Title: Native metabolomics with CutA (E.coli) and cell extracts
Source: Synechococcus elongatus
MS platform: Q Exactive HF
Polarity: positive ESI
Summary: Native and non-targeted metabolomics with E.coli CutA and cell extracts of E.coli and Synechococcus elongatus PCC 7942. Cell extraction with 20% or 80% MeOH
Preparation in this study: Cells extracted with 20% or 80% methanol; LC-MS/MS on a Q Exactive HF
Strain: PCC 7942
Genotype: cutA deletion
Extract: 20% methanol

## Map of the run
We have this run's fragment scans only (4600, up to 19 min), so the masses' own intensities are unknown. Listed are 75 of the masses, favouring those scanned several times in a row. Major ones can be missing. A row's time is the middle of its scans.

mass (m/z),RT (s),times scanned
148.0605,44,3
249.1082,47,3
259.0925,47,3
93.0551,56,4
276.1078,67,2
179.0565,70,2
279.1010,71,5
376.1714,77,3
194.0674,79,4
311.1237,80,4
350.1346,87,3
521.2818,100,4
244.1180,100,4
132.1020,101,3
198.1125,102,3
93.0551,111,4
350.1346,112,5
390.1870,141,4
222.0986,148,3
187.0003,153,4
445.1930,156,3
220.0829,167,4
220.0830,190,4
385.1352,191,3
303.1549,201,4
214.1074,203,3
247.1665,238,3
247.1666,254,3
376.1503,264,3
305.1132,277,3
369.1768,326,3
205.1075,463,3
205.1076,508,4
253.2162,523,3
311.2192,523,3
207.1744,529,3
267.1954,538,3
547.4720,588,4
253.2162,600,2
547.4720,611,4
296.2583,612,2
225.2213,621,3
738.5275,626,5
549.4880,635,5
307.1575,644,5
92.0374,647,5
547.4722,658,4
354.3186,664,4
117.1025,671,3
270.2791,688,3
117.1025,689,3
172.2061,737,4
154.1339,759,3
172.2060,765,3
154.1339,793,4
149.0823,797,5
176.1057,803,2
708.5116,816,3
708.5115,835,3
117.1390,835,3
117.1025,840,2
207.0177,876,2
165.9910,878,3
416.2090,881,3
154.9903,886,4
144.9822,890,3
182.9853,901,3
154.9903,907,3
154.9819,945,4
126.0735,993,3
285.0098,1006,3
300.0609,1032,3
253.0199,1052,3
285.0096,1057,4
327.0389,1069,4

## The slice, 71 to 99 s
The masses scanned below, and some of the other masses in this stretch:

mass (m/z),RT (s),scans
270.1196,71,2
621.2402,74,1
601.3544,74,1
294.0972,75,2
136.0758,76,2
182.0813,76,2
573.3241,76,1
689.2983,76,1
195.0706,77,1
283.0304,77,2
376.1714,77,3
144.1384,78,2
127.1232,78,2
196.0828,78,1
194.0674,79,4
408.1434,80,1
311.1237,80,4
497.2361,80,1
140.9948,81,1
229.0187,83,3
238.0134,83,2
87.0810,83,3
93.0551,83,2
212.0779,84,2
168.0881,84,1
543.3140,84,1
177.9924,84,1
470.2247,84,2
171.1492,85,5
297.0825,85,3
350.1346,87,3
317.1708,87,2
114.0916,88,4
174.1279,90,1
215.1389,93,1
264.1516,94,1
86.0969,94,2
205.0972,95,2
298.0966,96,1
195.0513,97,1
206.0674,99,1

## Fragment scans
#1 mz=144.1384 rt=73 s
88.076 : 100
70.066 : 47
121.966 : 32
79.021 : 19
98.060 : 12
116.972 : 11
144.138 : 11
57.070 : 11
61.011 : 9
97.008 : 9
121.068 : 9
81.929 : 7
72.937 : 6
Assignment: C8H18NO+; most likely C8H17NO as [M+H]+. No structure assigned. Estimated probability 0.88.
Peak assignments:
m/z 144.138 C8H18NO+ precursor
m/z 88.076 C4H10NO+
m/z 70.066 C4H8N+
m/z 57.070 C4H9+

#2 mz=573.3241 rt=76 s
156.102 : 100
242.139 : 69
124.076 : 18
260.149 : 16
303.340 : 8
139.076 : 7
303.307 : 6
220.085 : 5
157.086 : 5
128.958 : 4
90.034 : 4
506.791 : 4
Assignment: Low-mass fragments fit 156.102 C8H14NO2+, 139.076 C8H11O2+, 124.076 C7H10NO+. No formula scored well. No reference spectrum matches.

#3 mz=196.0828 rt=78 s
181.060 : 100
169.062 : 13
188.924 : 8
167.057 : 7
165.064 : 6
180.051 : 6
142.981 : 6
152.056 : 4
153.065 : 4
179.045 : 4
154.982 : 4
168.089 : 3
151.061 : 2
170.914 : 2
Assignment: C7H10N5O2+; most likely C7H9N5O2 as [M+H]+. No structure assigned. Estimated probability 0.75.
Peak assignments:
m/z 181.060 C6H7N5O2+•
m/z 180.051 C6H6N5O2+
m/z 167.057 C6H7N4O2+
m/z 152.056 C5H6N5O+

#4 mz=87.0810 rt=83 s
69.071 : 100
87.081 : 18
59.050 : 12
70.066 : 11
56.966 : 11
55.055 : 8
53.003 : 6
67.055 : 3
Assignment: Losses from the precursor: H2O to 69.071, C2H4 to 59.050. No formula scored well. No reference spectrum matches.

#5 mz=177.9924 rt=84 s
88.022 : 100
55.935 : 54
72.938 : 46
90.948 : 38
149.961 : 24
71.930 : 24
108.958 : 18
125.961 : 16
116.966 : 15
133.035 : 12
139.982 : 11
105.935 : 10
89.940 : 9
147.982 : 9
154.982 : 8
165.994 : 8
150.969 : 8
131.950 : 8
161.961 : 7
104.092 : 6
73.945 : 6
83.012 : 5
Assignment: Reads as inorganic or metal-containing ion. Estimated probability 0.80.

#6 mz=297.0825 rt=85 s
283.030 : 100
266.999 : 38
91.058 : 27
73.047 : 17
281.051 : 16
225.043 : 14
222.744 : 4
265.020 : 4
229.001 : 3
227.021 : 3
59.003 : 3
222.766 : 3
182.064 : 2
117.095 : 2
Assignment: Probably not a sample metabolite as such: iron adduct ion, FeC10H25O4S+. Estimated probability 0.68.

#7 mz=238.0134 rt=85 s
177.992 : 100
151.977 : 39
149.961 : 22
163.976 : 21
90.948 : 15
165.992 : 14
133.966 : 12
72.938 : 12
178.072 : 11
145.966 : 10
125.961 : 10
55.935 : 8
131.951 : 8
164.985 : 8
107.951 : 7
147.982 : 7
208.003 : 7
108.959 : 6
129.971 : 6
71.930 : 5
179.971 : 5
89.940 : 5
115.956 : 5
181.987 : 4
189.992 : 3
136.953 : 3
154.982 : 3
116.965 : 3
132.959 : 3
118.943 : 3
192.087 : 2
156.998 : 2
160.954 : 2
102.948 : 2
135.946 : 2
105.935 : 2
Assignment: Reads as inorganic or metal-containing ion. Estimated probability 0.80.

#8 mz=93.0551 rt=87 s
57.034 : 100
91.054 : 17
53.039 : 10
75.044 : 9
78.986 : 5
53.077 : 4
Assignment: Losses from the precursor: 2 H2O to 57.034. Low-mass fragments fit 75.044 C3H7O2+. No formula scored well. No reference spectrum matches.

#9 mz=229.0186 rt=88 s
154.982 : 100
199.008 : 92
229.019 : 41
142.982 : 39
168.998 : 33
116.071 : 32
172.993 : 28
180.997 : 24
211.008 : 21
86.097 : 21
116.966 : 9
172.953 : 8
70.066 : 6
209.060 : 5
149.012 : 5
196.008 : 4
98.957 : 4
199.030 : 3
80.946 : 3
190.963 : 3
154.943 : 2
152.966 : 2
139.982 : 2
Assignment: Losses from the precursor: H2O to 211.008, CH2O to 199.008, C2H4O2 to 168.998. No formula scored well. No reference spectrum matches.

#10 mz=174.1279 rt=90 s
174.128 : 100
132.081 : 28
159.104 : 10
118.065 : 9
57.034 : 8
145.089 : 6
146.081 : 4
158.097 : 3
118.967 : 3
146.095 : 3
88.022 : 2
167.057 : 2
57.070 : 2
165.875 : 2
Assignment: [M+H]+ of C12H15N, probably 2,2,4-Trimethyl-1,2-dihydroquinoline, CC1=CC(C)(C)Nc2ccccc21. Estimated probability 0.75.
Ranked candidates for C12H15N [M+H]+:
2,2,4-Trimethyl-1,2-dihydroquinoline, CC1=CC(C)(C)Nc2ccccc21: 0.75
something else: 0.25
Peak assignments:
m/z 174.128 C12H16N+ precursor
m/z 159.104 C11H13N+•
m/z 158.097 C11H12N+
m/z 145.089 C10H11N+•
m/z 132.081 C9H10N+
m/z 118.065 C8H8N+
m/z 57.070 C4H9+

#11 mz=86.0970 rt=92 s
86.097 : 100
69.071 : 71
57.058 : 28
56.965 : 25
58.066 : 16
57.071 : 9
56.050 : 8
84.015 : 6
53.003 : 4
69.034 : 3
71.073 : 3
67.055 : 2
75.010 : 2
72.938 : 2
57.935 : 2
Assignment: Losses from the precursor: NH3 to 69.071, C2H4 to 58.066. No formula scored well. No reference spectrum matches.

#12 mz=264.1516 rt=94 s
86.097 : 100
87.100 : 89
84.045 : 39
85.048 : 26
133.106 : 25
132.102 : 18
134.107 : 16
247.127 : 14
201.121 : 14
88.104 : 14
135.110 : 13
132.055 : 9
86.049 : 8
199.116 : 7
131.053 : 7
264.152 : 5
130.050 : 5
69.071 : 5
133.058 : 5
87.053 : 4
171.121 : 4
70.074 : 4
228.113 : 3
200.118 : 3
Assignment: Losses from the precursor: NH3 to 247.127, C5H7NO3 to 135.110. Low-mass fragments fit 86.097 C5H12N+. No formula scored well. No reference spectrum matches.

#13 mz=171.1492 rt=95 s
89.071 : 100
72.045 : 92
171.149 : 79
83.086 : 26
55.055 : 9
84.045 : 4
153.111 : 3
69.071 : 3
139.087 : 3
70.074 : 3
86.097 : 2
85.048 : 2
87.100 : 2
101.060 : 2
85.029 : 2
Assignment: C9H19N2O+; most likely C9H18N2O as [M+H]+. No structure assigned. Estimated probability 0.89.
Ranked candidates for C9H18N2O [M+H]+:
3-Cyclohexyl-1,1-dimethylurea, CN(C)C(=O)NC1CCCCC1: 0.28
something else: 0.72
Peak assignments:
m/z 171.149 C9H19N2O+ precursor
m/z 89.071 C3H9N2O+
m/z 83.086 C6H11+
m/z 72.045 C3H6NO+
m/z 55.055 C4H7+

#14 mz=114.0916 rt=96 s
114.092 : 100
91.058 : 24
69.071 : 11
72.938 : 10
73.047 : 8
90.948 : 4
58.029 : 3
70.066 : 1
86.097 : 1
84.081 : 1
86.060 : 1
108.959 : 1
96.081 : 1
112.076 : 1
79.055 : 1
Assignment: C6H12NO+; most likely C6H11NO as [M+H]+. No structure assigned.

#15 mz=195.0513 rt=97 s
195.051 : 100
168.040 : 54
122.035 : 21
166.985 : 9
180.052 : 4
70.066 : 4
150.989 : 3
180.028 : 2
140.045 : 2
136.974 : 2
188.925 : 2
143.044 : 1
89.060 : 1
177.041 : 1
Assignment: C7H7N4O3+; most likely C7H6N4O3 as [M+H]+. No structure assigned. Estimated probability 0.81.
Ranked candidates for C7H6N4O3 [M+H]+:
6-amino-5-(2-isocyanoacetyl)-1H-pyrimidine-2,4-dione, [C-]#[N+]CC(=O)c1c(N)[nH]c(=O)[nH]c1=O: 0.06
COc1cnc2c(O)nc(O)nc2n1 (in silico): 0.03
N#Cc1cn(NC(=O)CO)cnc1=O (in silico): 0.03
something else: 0.88
Peak assignments:
m/z 195.051 C7H7N4O3+ precursor
m/z 168.040 C6H6N3O3+
m/z 122.035 C5H4N3O+

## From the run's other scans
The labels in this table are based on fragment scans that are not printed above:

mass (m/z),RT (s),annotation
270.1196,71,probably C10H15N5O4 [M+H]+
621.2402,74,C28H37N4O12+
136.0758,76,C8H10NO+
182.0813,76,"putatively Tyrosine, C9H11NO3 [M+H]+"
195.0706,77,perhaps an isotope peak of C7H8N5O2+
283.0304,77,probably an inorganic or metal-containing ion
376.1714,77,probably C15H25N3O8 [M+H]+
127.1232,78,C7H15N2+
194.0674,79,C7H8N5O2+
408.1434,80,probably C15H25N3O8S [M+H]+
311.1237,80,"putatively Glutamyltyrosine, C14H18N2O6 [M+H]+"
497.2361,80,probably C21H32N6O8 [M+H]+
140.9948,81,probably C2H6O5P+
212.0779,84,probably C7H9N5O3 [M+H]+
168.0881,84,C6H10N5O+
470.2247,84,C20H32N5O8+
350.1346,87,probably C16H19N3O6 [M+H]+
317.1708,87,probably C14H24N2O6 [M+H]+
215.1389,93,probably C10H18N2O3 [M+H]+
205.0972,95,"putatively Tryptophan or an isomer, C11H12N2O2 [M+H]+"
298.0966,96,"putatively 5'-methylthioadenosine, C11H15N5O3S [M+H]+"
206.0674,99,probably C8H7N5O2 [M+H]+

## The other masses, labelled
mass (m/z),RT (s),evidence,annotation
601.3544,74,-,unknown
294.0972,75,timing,probably [M+H-NH3]+ of the molecule that gives 311.1237 (putatively Glutamyltyrosine)
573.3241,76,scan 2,unknown
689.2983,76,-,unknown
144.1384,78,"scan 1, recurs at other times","probably C8H17NO [M+H]+ (perhaps background, or a peak's tail)"
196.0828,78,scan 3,probably C7H9N5O2 [M+H]+
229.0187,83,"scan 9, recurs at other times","unknown (perhaps background, or a peak's tail)"
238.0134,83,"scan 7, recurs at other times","probably an inorganic or metal-containing ion (perhaps background, or a peak's tail)"
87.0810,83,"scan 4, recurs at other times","unknown (perhaps background, or a peak's tail)"
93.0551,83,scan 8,unknown
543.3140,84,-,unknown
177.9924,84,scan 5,probably an inorganic or metal-containing ion
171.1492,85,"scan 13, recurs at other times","probably C9H18N2O [M+H]+ (perhaps background, or a peak's tail)"
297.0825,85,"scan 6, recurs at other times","probably an iron adduct ion (perhaps background, or a peak's tail)"
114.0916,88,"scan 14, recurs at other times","probably C6H11NO [M+H]+ (perhaps background, or a peak's tail)"
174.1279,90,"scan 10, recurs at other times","likely 2,2,4-Trimethyl-1,2-dihydroquinoline, C12H15N [M+H]+, usually a lab contaminant (perhaps background, or a peak's tail)"
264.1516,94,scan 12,unknown
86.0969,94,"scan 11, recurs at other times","unknown (perhaps background, or a peak's tail)"
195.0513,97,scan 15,probably C7H6N4O3 [M+H]+

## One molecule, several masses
- At 80 s, 2 masses probably come from one molecule, putatively Glutamyltyrosine (C14H18N2O6): 311.1237 [M+H]+ and 294.0972 [M+H-NH3]+.